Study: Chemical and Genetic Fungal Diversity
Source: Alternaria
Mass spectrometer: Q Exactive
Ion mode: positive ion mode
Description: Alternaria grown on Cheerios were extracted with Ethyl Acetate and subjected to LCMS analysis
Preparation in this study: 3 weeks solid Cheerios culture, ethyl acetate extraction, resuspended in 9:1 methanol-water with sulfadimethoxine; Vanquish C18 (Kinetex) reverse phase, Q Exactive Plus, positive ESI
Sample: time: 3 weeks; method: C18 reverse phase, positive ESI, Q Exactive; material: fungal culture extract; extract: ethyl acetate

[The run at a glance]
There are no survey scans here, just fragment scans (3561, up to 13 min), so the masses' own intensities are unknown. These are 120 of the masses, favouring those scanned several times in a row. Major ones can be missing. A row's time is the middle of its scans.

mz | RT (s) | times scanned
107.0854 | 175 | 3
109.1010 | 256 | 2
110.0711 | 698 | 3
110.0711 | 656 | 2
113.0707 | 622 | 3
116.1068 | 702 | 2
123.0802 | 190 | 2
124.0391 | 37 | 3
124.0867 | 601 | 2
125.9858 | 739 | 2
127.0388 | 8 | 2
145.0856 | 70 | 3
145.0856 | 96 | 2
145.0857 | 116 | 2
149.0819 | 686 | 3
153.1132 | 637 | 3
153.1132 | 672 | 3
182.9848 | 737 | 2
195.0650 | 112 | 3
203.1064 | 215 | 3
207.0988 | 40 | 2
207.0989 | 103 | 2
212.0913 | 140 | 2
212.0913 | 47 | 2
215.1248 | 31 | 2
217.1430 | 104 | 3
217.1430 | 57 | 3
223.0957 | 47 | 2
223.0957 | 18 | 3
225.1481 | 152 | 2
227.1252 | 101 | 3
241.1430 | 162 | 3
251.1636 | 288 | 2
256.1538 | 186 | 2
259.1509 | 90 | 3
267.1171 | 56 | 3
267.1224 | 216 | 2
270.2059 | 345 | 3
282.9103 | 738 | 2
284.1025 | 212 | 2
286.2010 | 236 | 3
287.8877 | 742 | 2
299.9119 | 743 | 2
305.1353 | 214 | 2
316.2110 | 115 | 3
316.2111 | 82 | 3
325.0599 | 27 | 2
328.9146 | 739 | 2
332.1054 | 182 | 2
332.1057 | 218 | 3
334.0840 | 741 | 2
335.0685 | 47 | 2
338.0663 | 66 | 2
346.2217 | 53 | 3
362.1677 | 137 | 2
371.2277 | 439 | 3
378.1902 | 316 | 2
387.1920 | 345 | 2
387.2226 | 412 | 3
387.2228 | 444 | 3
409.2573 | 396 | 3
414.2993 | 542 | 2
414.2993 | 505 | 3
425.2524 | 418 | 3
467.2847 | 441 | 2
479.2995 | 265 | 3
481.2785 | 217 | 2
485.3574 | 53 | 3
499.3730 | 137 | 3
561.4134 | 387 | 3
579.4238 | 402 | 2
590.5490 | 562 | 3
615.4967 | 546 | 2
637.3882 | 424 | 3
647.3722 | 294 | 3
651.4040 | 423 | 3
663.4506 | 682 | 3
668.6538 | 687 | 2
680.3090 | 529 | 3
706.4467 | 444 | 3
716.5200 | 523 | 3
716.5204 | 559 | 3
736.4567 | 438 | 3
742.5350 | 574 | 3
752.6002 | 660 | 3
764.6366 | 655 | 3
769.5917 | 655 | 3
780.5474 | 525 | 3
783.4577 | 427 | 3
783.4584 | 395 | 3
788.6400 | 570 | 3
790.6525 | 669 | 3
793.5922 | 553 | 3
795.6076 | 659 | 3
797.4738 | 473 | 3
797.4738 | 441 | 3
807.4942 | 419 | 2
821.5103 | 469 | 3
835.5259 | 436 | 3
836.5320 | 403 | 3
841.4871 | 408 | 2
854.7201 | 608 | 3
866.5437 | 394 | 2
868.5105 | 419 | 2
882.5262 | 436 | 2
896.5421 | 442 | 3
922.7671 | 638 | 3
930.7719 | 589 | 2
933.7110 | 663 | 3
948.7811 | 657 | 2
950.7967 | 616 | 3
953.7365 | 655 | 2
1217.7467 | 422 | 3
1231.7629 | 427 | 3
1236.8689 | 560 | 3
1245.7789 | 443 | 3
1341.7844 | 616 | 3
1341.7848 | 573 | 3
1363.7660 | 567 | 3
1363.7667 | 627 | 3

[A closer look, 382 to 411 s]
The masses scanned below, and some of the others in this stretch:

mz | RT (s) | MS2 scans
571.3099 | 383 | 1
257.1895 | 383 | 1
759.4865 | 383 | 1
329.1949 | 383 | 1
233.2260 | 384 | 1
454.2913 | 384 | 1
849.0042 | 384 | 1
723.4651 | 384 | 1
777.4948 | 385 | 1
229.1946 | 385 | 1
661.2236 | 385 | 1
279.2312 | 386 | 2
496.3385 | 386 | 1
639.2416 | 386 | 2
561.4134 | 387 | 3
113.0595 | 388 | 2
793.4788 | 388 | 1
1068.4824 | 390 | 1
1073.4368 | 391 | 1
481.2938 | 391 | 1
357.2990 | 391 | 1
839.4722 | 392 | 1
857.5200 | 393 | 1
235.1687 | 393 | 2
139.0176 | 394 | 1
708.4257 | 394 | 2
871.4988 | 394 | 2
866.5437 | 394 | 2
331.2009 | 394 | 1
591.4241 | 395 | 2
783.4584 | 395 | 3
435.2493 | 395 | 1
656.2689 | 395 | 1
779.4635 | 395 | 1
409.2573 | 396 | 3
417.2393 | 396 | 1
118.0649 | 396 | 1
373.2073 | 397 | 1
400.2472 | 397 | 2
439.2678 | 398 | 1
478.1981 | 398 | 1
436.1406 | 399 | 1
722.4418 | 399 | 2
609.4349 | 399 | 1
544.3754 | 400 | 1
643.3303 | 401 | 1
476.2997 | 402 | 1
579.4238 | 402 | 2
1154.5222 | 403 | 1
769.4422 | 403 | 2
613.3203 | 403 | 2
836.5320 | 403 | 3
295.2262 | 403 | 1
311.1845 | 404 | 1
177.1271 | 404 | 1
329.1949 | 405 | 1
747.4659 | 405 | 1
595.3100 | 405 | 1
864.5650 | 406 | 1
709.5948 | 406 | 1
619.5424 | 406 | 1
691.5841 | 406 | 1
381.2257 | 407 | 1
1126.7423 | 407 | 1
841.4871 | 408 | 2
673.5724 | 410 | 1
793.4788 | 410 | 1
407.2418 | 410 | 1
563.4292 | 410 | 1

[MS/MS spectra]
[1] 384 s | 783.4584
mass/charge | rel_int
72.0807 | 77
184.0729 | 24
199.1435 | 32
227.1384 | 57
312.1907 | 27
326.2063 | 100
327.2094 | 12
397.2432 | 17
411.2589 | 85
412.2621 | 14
By mass alone: 72.0807 C4H10N+. Formula: undetermined. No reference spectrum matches.

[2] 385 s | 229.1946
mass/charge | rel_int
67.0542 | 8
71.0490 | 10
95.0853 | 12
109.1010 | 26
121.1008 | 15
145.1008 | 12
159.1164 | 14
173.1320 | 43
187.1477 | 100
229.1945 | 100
Ion formula C17H25+; adduct and structure open. Estimated probability 1.00.
Peak assignments:
67.0542 C5H7+ (loss of C12H18)
95.0853 C7H11+ (loss of C10H14)
109.1010 C8H13+ (loss of C9H12)
145.1008 C11H13+ (loss of C6H12)
159.1164 C12H15+ (loss of C5H10)
173.1320 C13H17+ (loss of C4H8)
187.1477 C14H19+ (loss of C3H6)
229.1945 C17H25+ precursor

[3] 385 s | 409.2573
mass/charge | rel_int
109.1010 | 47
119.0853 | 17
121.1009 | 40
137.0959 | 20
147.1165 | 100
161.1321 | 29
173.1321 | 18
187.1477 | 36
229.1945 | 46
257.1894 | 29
C23H37O6+; most likely C23H36O6 as [M+H]+. No structure assigned. Estimated probability 0.97.
Peak assignments:
109.1010 C8H13+
119.0853 C9H11+
137.0959 C9H13O+
147.1165 C11H15+
161.1321 C12H17+
173.1321 C13H17+
187.1477 C14H19+
229.1945 C17H25+ (loss of C6H12O6)
257.1894 C18H25O+ (loss of C5H12O5)

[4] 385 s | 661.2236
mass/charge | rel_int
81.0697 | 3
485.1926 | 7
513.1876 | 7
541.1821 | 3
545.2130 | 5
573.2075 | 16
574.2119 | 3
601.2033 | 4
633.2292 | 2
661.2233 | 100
Level 3: C34H38O12 | [M+Na]+ | CC(=O)OC1(C)C(=O)C2=COC3(C=C2C(=C2C(=O)C(C)(OC(C)=O)C(=O)C4=COC5(CCCC(C)O5)CC42)C1=O)CCCC(C)O3 or isomer.
Peak assignments:
81.0697 C6H9+
485.1926 C28H30NaO6+ (loss of C6H8O6)
513.1876 C29H30NaO7+ (loss of C5H8O5)
541.1821 C30H30NaO8+ (loss of C4H8O4)
545.2130 C30H34NaO8+ (loss of C4H4O4)
573.2075 C31H34NaO9+ (loss of C3H4O3)
601.2033 C32H34NaO10+ (loss of C2H4O2)
633.2292 C33H38NaO11+ (loss of CO)
661.2233 C34H38NaO12+ precursor

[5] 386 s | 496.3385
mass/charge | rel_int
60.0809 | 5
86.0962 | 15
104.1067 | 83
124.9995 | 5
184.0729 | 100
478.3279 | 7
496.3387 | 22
Lipid: LPC 16:0 (C24H50NO7P, [M+H]+).
Peak assignments:
60.0809 C3H10N+
86.0962 C5H12N+
104.1067 C5H14NO+
124.9995 C2H6O4P+
184.0729 C5H15NO4P+
478.3279 C24H49NO6P+ (loss of H2O)
496.3387 C24H51NO7P+ precursor

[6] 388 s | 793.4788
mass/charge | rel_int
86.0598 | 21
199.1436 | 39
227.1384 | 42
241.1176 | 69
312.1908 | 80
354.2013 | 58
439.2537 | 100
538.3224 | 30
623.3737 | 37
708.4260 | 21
By mass alone: 86.0598 C4H8NO+. Formula: undetermined. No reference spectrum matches.

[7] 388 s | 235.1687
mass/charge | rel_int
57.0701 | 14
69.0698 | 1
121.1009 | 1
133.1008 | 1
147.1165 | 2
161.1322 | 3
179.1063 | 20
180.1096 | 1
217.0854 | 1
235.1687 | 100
Ion formula C15H23O2+; adduct and structure open. Estimated probability 1.00.
Peak assignments:
57.0701 C4H9+ (loss of C11H14O2)
69.0698 C5H9+ (loss of C10H14O2)
133.1008 C10H13+ (loss of C5H10O2)
147.1165 C11H15+ (loss of C4H8O2)
161.1322 C12H17+ (loss of C3H6O2)
179.1063 C11H15O2+ (loss of C4H8)
235.1687 C15H23O2+ precursor

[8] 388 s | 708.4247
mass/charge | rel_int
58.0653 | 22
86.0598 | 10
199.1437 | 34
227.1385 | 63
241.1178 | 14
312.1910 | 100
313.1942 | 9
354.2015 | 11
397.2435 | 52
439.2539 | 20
By mass alone: 86.0598 C4H8NO+, 58.0653 C3H8N+. Formula: undetermined. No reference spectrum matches.

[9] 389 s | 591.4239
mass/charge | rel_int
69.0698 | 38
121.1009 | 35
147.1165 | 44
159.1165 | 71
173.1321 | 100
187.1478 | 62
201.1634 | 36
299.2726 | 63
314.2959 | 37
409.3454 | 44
Ion formula C35H59O7+; adduct and structure open. Estimated probability 0.95. Likely class: Steroids and steroid derivatives.
Peak assignments:
69.0698 C5H9+
147.1165 C11H15+
159.1165 C12H15+
173.1321 C13H17+
187.1478 C14H19+
201.1634 C15H21+
299.2726 C22H35+
314.2959 C23H38+•
409.3454 C29H45O+ (loss of C6H14O6)

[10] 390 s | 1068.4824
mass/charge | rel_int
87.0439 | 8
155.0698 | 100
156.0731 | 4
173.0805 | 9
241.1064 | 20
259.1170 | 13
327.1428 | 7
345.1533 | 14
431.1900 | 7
C48H78NO25+; most likely C48H74O25 as [M+NH4]+. No structure assigned. Estimated probability 0.90. Likely class: Carboxylic acids and derivatives.
Candidates for C48H74O25 [M+NH4]+, with the chance of each:
CC(O)CC(=O)OC(C)CC(=O)OC(C)CC(=O)OC(C)CC(=O)OC(C)CC(=O)OC(C)CC(=O)OC(C)CC(=O)OC(C)CC(=O)OC(C)CC(=O)OC(C)CC(=O)OC(C)CC(=O)OC(C)CC(=O)O (in silico) (0.21)
not listed (0.79)
Peak assignments:
87.0439 C4H7O2+
155.0698 C8H11O3+
173.0805 C8H13O4+
241.1064 C12H17O5+
259.1170 C12H19O6+
327.1428 C16H23O7+
345.1533 C16H25O8+
431.1900 C20H31O10+

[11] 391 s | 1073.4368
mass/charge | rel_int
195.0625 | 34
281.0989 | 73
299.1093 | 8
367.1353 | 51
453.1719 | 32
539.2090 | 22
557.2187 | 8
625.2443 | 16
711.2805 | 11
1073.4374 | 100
Appears at about the same time as scan 10, and together they fit one molecule, C48H74O25, as [M+NH4]+ there and [M+Na]+ here. The ion is then C48H74NaO25+.
Candidates for C48H74O25 [M+Na]+, with the chance of each:
CC(O)CC(=O)OC(C)CC(=O)OC(C)CC(=O)OC(C)CC(=O)OC(C)CC(=O)OC(C)CC(=O)OC(C)CC(=O)OC(C)CC(=O)OC(C)CC(=O)OC(C)CC(=O)OC(C)CC(=O)OC(C)CC(=O)O (in silico) (0.22)
not listed (0.78)
Peak assignments:
195.0625 C8H12NaO4+
281.0989 C12H18NaO6+
299.1093 C12H20NaO7+
367.1353 C16H24NaO8+
453.1719 C20H30NaO10+
625.2443 C28H42NaO14+
711.2805 C32H48NaO16+
1073.4374 C48H74NaO25+ precursor

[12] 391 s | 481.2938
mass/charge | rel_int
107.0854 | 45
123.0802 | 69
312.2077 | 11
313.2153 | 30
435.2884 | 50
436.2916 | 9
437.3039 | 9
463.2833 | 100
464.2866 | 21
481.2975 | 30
Ion formula C30H41O5+; adduct and structure open. Estimated probability 0.97.
Peak assignments:
107.0854 C8H11+
123.0802 C8H11O+
312.2077 C21H28O2+•
313.2153 C21H29O2+ (loss of C9H12O3)
435.2884 C29H39O3+ (loss of CH2O2)
437.3039 C29H41O3+ (loss of CO2)
463.2833 C30H39O4+ (loss of H2O)
481.2975 C30H41O5+ precursor

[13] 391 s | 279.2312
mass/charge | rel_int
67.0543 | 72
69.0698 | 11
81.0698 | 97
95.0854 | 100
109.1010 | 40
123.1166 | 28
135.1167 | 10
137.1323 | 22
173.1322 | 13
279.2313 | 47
Ion formula C18H31O2+; adduct and structure open. Estimated probability 1.00. Likely class: Fatty Acyls.
Peak assignments:
67.0543 C5H7+
69.0698 C5H9+
81.0698 C6H9+ (loss of C12H22O2)
95.0854 C7H11+ (loss of C11H20O2)
109.1010 C8H13+ (loss of C10H18O2)
123.1166 C9H15+ (loss of C9H16O2)
135.1167 C10H15+ (loss of C8H16O2)
137.1323 C10H17+ (loss of C8H14O2)
279.2313 C18H31O2+ precursor

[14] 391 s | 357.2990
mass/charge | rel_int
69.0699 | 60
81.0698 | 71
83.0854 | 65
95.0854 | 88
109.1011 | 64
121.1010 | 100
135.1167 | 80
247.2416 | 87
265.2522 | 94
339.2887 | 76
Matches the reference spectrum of MG 18:1: C21H40O4, ion [M+H]+. The chain is known only by its carbons and double bonds. Belongs to monoacylglycerol.
Peak assignments:
69.0699 C5H9+
81.0698 C6H9+
83.0854 C6H11+
95.0854 C7H11+
109.1011 C8H13+
135.1167 C10H15+
247.2416 C18H31+
265.2522 C18H33O+ (loss of C3H8O3)
339.2887 C21H39O3+ (loss of H2O)

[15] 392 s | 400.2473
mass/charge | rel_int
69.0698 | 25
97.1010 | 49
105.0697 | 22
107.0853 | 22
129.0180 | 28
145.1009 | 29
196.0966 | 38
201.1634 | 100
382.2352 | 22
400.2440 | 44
[M+H]+ of C24H33NO4, probably Altersetin, CC=CC=CC1C=CC2CC(C)CCC2C1(C)C(O)=C1C(=O)NC(C(C)O)C1=O. Estimated probability 0.76. Likely class: Pyrrolines.
Candidates for C24H33NO4 [M+H]+, with the chance of each:
Altersetin, CC=CC=CC1C=CC2CC(C)CCC2C1(C)C(O)=C1C(=O)NC(C(C)O)C1=O (0.76)
CC=CC=CC1C=CC2CC(C)CCC2C1(C)C(O)=C1C(=O)C(CO)N(C)C1=O (0.10)
not listed (0.14)
Peak assignments:
69.0698 C5H9+ (*C=CC=CC)
97.1010 C7H13+
105.0697 C8H9+
107.0853 C8H11+
129.0180 C5H5O4+
145.1009 C11H13+
196.0966 C10H14NO3+
201.1634 C15H21+ (loss of C9H13NO4)
400.2440 C24H34NO4+ precursor

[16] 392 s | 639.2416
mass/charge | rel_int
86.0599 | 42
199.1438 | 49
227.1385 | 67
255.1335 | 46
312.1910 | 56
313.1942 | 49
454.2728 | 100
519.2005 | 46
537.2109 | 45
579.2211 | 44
Elutes with scan 4, and together they fit one molecule, C34H38O12, as [M+Na]+ there and [M+H]+ here. So this ion is probably C34H39O12+.

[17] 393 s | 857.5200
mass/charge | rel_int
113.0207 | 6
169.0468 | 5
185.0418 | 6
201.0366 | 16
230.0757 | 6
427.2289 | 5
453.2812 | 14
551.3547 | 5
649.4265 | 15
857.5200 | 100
Formula: undetermined. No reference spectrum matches.

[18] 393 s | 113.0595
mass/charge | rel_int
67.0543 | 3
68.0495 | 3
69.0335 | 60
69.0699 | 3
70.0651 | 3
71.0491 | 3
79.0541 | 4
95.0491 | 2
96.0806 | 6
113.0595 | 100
[M+H-H2O]+ of C6H10O3; best candidate, uncertain: (Hydroxyethyl)methacrylate, C=C(C)C(=O)OCCO. Estimated probability 0.67.
Candidates for C6H10O3 [M+H-H2O]+, with the chance of each:
(Hydroxyethyl)methacrylate, C=C(C)C(=O)OCCO (0.67)
not listed (0.33)
Peak assignments:
67.0543 C5H7+ (loss of CH2O2)
69.0335 C4H5O+ (loss of C2H4O)
69.0699 C5H9+ (loss of CO2)
71.0491 C4H7O+ (loss of C2H2O)
95.0491 C6H7O+ (loss of H2O)
113.0595 C6H9O2+ precursor

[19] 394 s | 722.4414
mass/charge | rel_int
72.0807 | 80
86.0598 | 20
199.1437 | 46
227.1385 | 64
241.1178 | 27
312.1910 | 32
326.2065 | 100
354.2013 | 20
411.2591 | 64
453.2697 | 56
Tentative composition C35H60N7O9+. Estimated probability 0.51.
Peak assignments:
72.0807 C4H10N+
86.0598 C4H8NO+
199.1437 C10H19N2O2+
227.1385 C11H19N2O3+
241.1178 C11H17N2O4+
312.1910 C15H26N3O4+
326.2065 C16H28N3O4+
354.2013 C17H28N3O5+
453.2697 C22H37N4O6+

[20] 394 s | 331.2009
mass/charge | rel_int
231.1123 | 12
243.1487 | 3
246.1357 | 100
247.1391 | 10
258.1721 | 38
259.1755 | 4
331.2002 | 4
C19H27N2O3+; most likely C19H26N2O3 as [M+H]+. No structure assigned. Estimated probability 0.80. Likely class: Indoles and derivatives.
Peak assignments:
231.1123 C13H15N2O2+ (loss of C6H12O)
246.1357 C14H18N2O2+•
258.1721 C16H22N2O+•
331.2002 C19H27N2O3+ precursor

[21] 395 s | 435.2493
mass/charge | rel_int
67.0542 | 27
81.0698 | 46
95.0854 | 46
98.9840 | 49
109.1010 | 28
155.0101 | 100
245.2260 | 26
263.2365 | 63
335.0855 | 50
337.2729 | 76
A weak lead: LPA 18:2, C21H39O7P, [M+H]+. Estimated probability 0.52.
Peak assignments:
67.0542 C5H7+
81.0698 C6H9+
95.0854 C7H11+
98.9840 H4O4P+
109.1010 C8H13+
155.0101 C3H8O5P+
245.2260 C18H29+
263.2365 C18H31O+ (loss of C3H9O6P)
337.2729 C21H37O3+ (loss of H3PO4)

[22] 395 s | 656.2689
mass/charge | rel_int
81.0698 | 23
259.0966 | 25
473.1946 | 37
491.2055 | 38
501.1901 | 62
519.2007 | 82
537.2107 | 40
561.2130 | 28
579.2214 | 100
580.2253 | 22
Ion formula C34H42NO12+; adduct and structure open. Estimated probability 0.99.
Peak assignments:
81.0698 C6H9+
259.0966 C15H15O4+
473.1946 C29H29O6+ (loss of C5H13NO6)
491.2055 C29H31O7+ (loss of C5H11NO5)
519.2007 C30H31O8+ (loss of C4H11NO4)
537.2107 C30H33O9+ (loss of C4H9NO3)
579.2214 C32H35O10+ (loss of C2H7NO2)

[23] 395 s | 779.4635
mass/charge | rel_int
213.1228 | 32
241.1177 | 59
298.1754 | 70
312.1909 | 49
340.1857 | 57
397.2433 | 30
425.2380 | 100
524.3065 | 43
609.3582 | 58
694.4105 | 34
Formula: undetermined. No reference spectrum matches.

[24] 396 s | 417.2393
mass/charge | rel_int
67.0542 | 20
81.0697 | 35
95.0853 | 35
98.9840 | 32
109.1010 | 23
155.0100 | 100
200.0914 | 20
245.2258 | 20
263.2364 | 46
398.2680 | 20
Comes out with scan 21, and the two masses fit one molecule, C21H39O7P, as [M+H]+ there and [M+H-H2O]+ here. Without that clue: Ion formula C26H34NaO3+; adduct and structure open. This ion alone may not settle the call. Estimated probability 0.93.
Peak assignments:
67.0542 C5H7+
81.0697 C6H9+
95.0853 C7H11+
109.1010 C8H13+
245.2258 C18H29+ (loss of C8H5NaO3)
263.2364 C18H31O+ (loss of C8H3NaO2)

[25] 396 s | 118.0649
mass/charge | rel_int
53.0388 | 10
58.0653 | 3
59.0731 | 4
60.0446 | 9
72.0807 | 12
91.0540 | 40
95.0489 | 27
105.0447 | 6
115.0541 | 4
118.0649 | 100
Ion formula C8H8N+; adduct and structure open.

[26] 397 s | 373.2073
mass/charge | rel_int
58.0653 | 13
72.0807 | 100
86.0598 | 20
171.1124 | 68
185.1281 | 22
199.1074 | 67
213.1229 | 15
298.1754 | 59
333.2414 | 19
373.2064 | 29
C16H29N4O6+; most likely C16H28N4O6 as [M+H]+. No structure assigned. Estimated probability 0.94.
Peak assignments:
58.0653 C3H8N+
72.0807 C4H10N+
86.0598 C4H8NO+
171.1124 C8H15N2O2+
185.1281 C9H17N2O2+ (loss of C7H12N2O4)
199.1074 C9H15N2O3+ (loss of C7H14N2O3)
213.1229 C10H17N2O3+ (loss of C6H12N2O3)
298.1754 C14H24N3O4+ (loss of C2H5NO2)
373.2064 C16H29N4O6+ precursor

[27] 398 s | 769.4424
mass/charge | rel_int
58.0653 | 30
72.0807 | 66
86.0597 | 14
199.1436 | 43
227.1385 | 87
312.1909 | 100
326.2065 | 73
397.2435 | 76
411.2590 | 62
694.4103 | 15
Losses from the precursor: C2H5NO2 to 694.4103. By mass alone: 86.0597 C4H8NO+, 72.0807 C4H10N+, 58.0653 C3H8N+. Formula: undetermined. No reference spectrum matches.

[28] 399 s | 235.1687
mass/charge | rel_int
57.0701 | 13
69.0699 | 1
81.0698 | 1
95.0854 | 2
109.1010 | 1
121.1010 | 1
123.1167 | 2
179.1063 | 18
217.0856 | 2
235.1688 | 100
[M+H]+ of C15H22O2, probably 3,5-Ditert-butyl-4-hydroxybenzaldehyde, CC(C)(C)c1cc(C=O)cc(C(C)(C)C)c1O. Estimated probability 0.85.
Candidates for C15H22O2 [M+H]+, with the chance of each:
3,5-Ditert-butyl-4-hydroxybenzaldehyde, CC(C)(C)c1cc(C=O)cc(C(C)(C)C)c1O (0.85)
3,5-Di-tert-butylsalicylaldehyde, CC(C)(C)c1cc(C=O)c(O)c(C(C)(C)C)c1 (0.06)
not listed (0.09)
Peak assignments:
57.0701 C4H9+ (*C(C)(C)C)
69.0699 C5H9+ (loss of C10H14O2)
81.0698 C6H9+ (loss of C9H14O2)
95.0854 C7H11+ (loss of C8H12O2)
109.1010 C8H13+ (loss of C7H10O2)
123.1167 C9H15+ (loss of C6H8O2)
179.1063 C11H15O2+ (*c1cc(C=O)cc(C(C)(C)C)c1O)
235.1688 C15H23O2+ precursor

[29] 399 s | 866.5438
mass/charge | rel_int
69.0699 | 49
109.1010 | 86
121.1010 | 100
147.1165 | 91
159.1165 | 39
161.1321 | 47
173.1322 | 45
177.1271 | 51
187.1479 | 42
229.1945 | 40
Tentative composition C43H80NO16+. Estimated probability 0.69.
Candidates for C43H76O16 [M+NH4]+, with the chance of each:
CCC(C)CC(C)CC(C)C(OC1OC(COC(C)=O)C(O)C(O)C1O)C(C)C=C(C)C(O)C(C)C=C(C)C(O)C(C)C=C(C)C(=O)OCC(O)C(O)C(O)C(O)CO (0.08)
CCC(C)CC(C)CC(C)C(OC1OC(COC(C)=O)C(O)C(O)C1O)C(C)C=C(C)CC(C)(O)C=C(C)C(O)C(C)C=C(C)C(=O)OCC(O)C(O)C(O)C(O)CO (0.03)
not listed (0.89)
Peak assignments:
69.0699 C5H9+
109.1010 C8H13+
147.1165 C11H15+
159.1165 C12H15+
161.1321 C12H17+
173.1322 C13H17+
177.1271 C12H17O+
187.1479 C14H19+
229.1945 C17H25+

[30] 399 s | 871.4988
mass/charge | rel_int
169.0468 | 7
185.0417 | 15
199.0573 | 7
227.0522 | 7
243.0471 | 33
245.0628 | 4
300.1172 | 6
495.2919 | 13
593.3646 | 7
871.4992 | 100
Tentative composition C43H76NaO16+. Estimated probability 0.67.
Candidates for C43H76O16 [M+Na]+, with the chance of each:
CCC(C)CC(C)CC(C)C(OC1OC(COC(C)=O)C(O)C(O)C1O)C(C)C=C(C)C(O)C(C)C=C(C)C(O)C(C)C=C(C)C(=O)OCC(O)C(O)C(O)C(O)CO (0.11)
CCC(C)CC(C)CC(C)C(OC1OC(COC(C)=O)C(O)C(O)C1O)C(C)C=C(C)C(O)C(C)C=C(C)C(O)C(C)C=C(C)C(=O)OC(C(O)CO)C(O)C(O)CO (0.07)
not listed (0.82)
Peak assignments:
169.0468 C6H10NaO4+
185.0417 C6H10NaO5+
199.0573 C7H12NaO5+
227.0522 C8H12NaO6+
243.0471 C8H12NaO7+
245.0628 C8H14NaO7+
495.2919 C25H44NaO8+
593.3646 C31H54NaO9+
871.4992 C43H76NaO16+ precursor

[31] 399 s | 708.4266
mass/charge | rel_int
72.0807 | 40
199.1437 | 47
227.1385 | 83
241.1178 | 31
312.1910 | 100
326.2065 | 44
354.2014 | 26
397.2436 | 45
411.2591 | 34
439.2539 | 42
Tentative composition C34H58N7O9+. The call may need more than this one scan. Estimated probability 0.56.
Candidates for C34H57N7O9 [M+H]+, with the chance of each:
CC(C)C(NC(=O)C(NC(=O)C1CCCN1C(=O)C(N)C(C)O)C(C)C)C(=O)NC(C(=O)N1CCCC1C(=O)N1CCCC1C(=O)O)C(C)C (0.42)
not listed (0.58)
Peak assignments:
72.0807 C4H10N+
199.1437 C10H19N2O2+
227.1385 C11H19N2O3+
241.1178 C11H17N2O4+
312.1910 C15H26N3O4+
326.2065 C16H28N3O4+
354.2014 C17H28N3O5+
439.2539 C21H35N4O6+

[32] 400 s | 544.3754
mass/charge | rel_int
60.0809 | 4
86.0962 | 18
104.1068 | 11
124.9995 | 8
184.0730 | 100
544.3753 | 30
Ion formula C29H55NO6P+; adduct and structure open. Estimated probability 0.97.
Candidates for C29H55NO6P [M]+, with the chance of each:
CC1CC=CCCC=CCCCCCCCCCCCCC(OP(=O)(O)OCC[N+](C)(C)C)CC(=O)O1 (0.11)
not listed (0.89)
Peak assignments:
60.0809 C3H10N+
86.0962 C5H12N+
104.1068 C5H14NO+
124.9995 C2H6O4P+
184.0730 C5H15NO4P+
544.3753 C29H55NO6P+ precursor

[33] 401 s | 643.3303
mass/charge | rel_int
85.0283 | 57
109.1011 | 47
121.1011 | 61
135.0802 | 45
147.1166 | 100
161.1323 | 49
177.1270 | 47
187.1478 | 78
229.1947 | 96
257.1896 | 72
Ion formula C32H51O13+; adduct and structure open. Estimated probability 0.96.
Peak assignments:
85.0283 C4H5O2+
109.1011 C8H13+
135.0802 C9H11O+
147.1166 C11H15+
161.1323 C12H17+
177.1270 C12H17O+
187.1478 C14H19+
229.1947 C17H25+
257.1896 C18H25O+

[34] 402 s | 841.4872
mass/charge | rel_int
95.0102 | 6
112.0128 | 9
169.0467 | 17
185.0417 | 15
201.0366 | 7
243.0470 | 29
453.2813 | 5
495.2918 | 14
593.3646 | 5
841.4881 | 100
Likely Roselipin 2B, CCC(C)CC(C)CC(C)C(OC1OC(COC(C)=O)C(O)C(O)C1O)C(C)C=C(C)C(O)C(C)C=C(C)C(O)C(C)C=C(C)C(=O)OCC(O)C(O)C(O)CO or a close isomer (C42H74O15, [M+Na]+). Estimated probability 0.72.
Peak assignments:
95.0102 C3H4NaO2+
169.0467 C6H10NaO4+
185.0417 C6H10NaO5+
201.0366 C6H10NaO6+
243.0470 C8H12NaO7+
453.2813 C23H42NaO7+
495.2918 C25H44NaO8+
593.3646 C31H54NaO9+
841.4881 C42H74NaO15+ precursor

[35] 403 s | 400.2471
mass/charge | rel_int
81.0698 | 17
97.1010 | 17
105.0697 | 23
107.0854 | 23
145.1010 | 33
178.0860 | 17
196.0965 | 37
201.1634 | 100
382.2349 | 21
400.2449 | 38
Tentative: Altersetin (C24H33NO4, [M+H]+), CC=CC=CC1C=CC2CC(C)CCC2C1(C)C(O)=C1C(=O)C(C(C)O)N=C1O, or a close isomer. Could also be CC=CC=CC1C=CC2CC(C)CCC2C1(C)C(=O)c1c(O)[nH]c(C(C)O)c1O. Class: Organoheterocyclic compounds > Pyrrolines.
Peak assignments:
81.0698 C6H9+
105.0697 C8H9+
107.0854 C8H11+
145.1010 C11H13+
178.0860 C10H12NO2+
196.0965 C10H14NO3+
201.1634 C15H21+ (loss of C9H13NO4)
400.2449 C24H34NO4+ precursor

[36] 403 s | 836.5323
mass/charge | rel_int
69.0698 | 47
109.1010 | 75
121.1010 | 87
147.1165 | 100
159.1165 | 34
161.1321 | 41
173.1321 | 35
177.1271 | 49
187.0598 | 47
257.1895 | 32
Comes out with scan 34, and the two masses fit one molecule, C42H74O15, as [M+Na]+ there and [M+NH4]+ here. So this ion is probably C42H78NO15+.
Candidates for C42H74O15 [M+NH4]+, with the chance of each:
Roselipin 2B, CCC(C)CC(C)CC(C)C(OC1OC(COC(C)=O)C(O)C(O)C1O)C(C)C=C(C)C(O)C(C)C=C(C)C(O)C(C)C=C(C)C(=O)OCC(O)C(O)C(O)CO (0.44)
CCC(C)CC(C)CC(C)C(OC1OC(COC(C)=O)C(O)C(O)C1O)C(C)C=C(C)CC(C)(O)C=C(C)C(O)C(C)C=C(C)C(=O)OCC(O)C(O)C(O)CO (0.09)
not listed (0.47)
Peak assignments:
69.0698 C5H9+
109.1010 C8H13+
147.1165 C11H15+
159.1165 C12H15+
161.1321 C12H17+
173.1321 C13H17+
177.1271 C12H17O+
187.0598 C8H11O5+
257.1895 C18H25O+

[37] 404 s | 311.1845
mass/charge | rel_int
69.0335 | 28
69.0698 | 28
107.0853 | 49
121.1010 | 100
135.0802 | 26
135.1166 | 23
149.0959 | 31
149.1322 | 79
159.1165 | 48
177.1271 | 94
C17H27O5+; most likely C17H26O5 as [M+H]+. No structure assigned. Estimated probability 0.83.
Peak assignments:
69.0335 C4H5O+
69.0698 C5H9+
107.0853 C8H11+
135.0802 C9H11O+ (loss of C8H16O4)
135.1166 C10H15+ (loss of C7H12O5)
149.0959 C10H13O+ (loss of C7H14O4)
149.1322 C11H17+ (loss of C6H10O5)
159.1165 C12H15+ (loss of C5H12O5)
177.1271 C12H17O+ (loss of C5H10O4)

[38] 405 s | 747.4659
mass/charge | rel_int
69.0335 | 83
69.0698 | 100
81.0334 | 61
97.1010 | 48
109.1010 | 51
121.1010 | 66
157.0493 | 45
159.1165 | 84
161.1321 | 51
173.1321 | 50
Tentative composition C42H67O11+. This ion alone may not settle the call. Estimated probability 0.81.
Peak assignments:
69.0335 C4H5O+
69.0698 C5H9+
81.0334 C5H5O+
97.1010 C7H13+
109.1010 C8H13+
157.0493 C7H9O4+
159.1165 C12H15+
161.1321 C12H17+
173.1321 C13H17+

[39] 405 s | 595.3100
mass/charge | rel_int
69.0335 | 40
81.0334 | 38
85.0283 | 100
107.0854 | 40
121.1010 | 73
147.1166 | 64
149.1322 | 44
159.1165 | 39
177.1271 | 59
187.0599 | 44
Tentative composition C31H47O11+. Estimated probability 0.79.
Peak assignments:
69.0335 C4H5O+
81.0334 C5H5O+
85.0283 C4H5O2+
107.0854 C8H11+
147.1166 C11H15+
149.1322 C11H17+
159.1165 C12H15+
177.1271 C12H17O+
187.0599 C8H11O5+

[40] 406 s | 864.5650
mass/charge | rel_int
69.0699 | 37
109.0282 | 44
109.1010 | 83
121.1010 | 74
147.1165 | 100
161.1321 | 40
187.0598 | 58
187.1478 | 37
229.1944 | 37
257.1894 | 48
By mass alone: 161.1321 C12H17+, 147.1165 C11H15+, 109.1010 C8H13+, 109.0282 C6H5O2+, 69.0699 C5H9+. Formula: undetermined. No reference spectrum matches.

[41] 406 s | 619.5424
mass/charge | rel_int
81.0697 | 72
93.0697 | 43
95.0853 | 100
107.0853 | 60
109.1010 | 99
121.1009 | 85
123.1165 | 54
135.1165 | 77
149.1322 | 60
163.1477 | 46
The ion is best explained as C43H71O2+.
Peak assignments:
81.0697 C6H9+
93.0697 C7H9+
95.0853 C7H11+
107.0853 C8H11+
109.1010 C8H13+
123.1165 C9H15+
135.1165 C10H15+
149.1322 C11H17+
163.1477 C12H19+

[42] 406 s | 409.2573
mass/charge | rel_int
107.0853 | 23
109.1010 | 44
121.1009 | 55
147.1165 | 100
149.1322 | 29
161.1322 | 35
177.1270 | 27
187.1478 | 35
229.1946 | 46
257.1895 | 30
C23H37O6+; most likely C23H36O6 as [M+H]+. No structure assigned. Estimated probability 0.97.
Peak assignments:
107.0853 C8H11+
109.1010 C8H13+
147.1165 C11H15+
149.1322 C11H17+
161.1322 C12H17+
177.1270 C12H17O+
187.1478 C14H19+
229.1946 C17H25+ (loss of C6H12O6)
257.1895 C18H25O+ (loss of C5H12O5)

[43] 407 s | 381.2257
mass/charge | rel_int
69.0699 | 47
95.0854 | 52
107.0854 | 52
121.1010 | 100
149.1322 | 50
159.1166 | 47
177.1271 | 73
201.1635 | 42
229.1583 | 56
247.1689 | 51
C21H33O6+; most likely C21H32O6 as [M+H]+. No structure assigned. Estimated probability 0.84.
Peak assignments:
69.0699 C5H9+
95.0854 C7H11+
107.0854 C8H11+
149.1322 C11H17+
159.1166 C12H15+
177.1271 C12H17O+
201.1635 C15H21+ (loss of C6H12O6)
229.1583 C16H21O+ (loss of C5H12O5)
247.1689 C16H23O2+ (loss of C5H10O4)

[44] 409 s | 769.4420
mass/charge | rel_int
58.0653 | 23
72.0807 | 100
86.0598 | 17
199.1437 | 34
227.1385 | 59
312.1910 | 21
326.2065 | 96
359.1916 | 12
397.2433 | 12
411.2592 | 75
By mass alone: 86.0598 C4H8NO+, 72.0807 C4H10N+, 58.0653 C3H8N+. Formula: undetermined. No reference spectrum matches.

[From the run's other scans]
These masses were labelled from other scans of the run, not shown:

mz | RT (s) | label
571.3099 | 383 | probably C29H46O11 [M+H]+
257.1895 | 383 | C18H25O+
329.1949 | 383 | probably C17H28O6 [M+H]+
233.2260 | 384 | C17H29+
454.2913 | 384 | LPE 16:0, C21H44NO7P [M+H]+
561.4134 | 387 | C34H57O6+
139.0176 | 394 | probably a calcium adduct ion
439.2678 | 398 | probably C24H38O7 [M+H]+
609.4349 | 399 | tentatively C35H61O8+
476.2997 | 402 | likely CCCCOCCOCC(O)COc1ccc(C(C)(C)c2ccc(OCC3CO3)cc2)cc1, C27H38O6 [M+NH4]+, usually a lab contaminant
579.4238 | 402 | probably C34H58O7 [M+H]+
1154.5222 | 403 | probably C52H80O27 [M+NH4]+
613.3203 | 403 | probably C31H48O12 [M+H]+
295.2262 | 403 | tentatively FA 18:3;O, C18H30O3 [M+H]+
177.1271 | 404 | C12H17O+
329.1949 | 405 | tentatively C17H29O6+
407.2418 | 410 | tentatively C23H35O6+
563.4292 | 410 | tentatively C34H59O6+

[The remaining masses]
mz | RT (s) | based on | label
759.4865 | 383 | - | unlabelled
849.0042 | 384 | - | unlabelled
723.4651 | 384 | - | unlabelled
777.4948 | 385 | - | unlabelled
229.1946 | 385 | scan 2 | C17H25+
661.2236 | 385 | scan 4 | tentatively CC(=O)OC1(C)C(=O)C2=COC3(C=C2C(=C2C(=O)C(C)(OC(C)=O)C(=O)C4=COC5(CCCC(C)O5)CC42)C1=O)CCCC(C)O3 or an isomer, C34H38O12 [M+Na]+
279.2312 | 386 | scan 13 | C18H31O2+
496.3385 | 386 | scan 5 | LPC 16:0, C24H50NO7P [M+H]+
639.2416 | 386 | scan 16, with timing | probably [M+H]+ of the molecule that gives 661.2236 (C34H38O12)
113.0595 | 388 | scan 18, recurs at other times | tentatively (Hydroxyethyl)methacrylate, C6H10O3 [M+H-H2O]+, usually a lab contaminant (perhaps background, or a peak's tail)
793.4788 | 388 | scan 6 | unlabelled
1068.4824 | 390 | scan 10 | probably C48H74O25 [M+NH4]+
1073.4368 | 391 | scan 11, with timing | probably [M+Na]+ of the molecule that gives 1068.4824 (C48H74O25)
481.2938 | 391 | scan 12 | C30H41O5+
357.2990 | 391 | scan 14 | putatively MG 18:1, C21H40O4 [M+H]+
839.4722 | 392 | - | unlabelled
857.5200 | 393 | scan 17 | unlabelled
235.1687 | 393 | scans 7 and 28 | likely 3,5-Ditert-butyl-4-hydroxybenzaldehyde, C15H22O2 [M+H]+, usually a lab contaminant
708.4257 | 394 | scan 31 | tentatively C34H58N7O9+
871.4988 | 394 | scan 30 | tentatively C43H76NaO16+
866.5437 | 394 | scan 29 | tentatively C43H80NO16+
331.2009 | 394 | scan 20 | probably C19H26N2O3 [M+H]+
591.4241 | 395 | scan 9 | C35H59O7+
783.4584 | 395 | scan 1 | unlabelled
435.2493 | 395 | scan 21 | tentatively LPA 18:2, C21H39O7P [M+H]+
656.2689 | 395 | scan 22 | C34H42NO12+
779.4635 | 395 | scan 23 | unlabelled
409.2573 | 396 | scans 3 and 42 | probably C23H36O6 [M+H]+
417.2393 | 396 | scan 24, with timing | probably C26H34NaO3+, though it may just be [M+H-H2O]+ of the molecule that gives 435.2493 (tentatively LPA 18:2)
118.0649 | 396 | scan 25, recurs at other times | probably C8H8N+ (perhaps background, or a peak's tail)
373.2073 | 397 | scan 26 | probably C16H28N4O6 [M+H]+
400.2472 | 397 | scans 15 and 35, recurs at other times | likely Altersetin, C24H33NO4 [M+H]+ (perhaps background, or a peak's tail)
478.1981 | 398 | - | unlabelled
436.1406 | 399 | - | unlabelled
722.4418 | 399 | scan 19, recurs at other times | tentatively C35H60N7O9+ (perhaps background, or a peak's tail)
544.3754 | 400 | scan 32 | C29H55NO6P+
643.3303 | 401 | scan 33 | C32H51O13+
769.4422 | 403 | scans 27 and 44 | unlabelled
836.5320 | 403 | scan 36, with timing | probably [M+NH4]+ of the molecule that gives 841.4871 (likely Roselipin 2B or an isomer)
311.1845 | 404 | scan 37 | probably C17H26O5 [M+H]+
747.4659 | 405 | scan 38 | tentatively C42H67O11+
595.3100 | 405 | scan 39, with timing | probably [M+H-H2O]+ of the molecule that gives 613.3203 (C31H48O12)
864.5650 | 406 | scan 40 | unlabelled
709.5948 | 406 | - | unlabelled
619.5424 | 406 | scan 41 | C43H71O2+
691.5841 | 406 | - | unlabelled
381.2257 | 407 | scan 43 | probably C21H32O6 [M+H]+
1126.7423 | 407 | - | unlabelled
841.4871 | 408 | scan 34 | likely Roselipin 2B or an isomer, C42H74O15 [M+Na]+
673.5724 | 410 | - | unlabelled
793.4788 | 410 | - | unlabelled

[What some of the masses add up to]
- At 385 s, 2 masses probably come from one molecule, tentatively CC(=O)OC1(C)C(=O)C2=COC3(C=C2C(=C2C(=O)C(C)(OC(C)=O)C(=O)C4=COC5(CCCC(C)O5)CC42)C1=O)CCCC(C)O3 or an isomer (C34H38O12): 661.2236 [M+Na]+ and 639.2416 [M+H]+.
- At 390 s, 2 masses probably come from one molecule, C48H74O25: 1068.4824 [M+NH4]+ and 1073.4368 [M+Na]+.
- At 403 s, 2 masses probably come from one molecule, C31H48O12: 613.3203 [M+H]+ and 595.3100 [M+H-H2O]+.
- At 408 s, 2 masses probably come from one molecule, likely Roselipin 2B or an isomer (C42H74O15): 841.4871 [M+Na]+ and 836.5320 [M+NH4]+.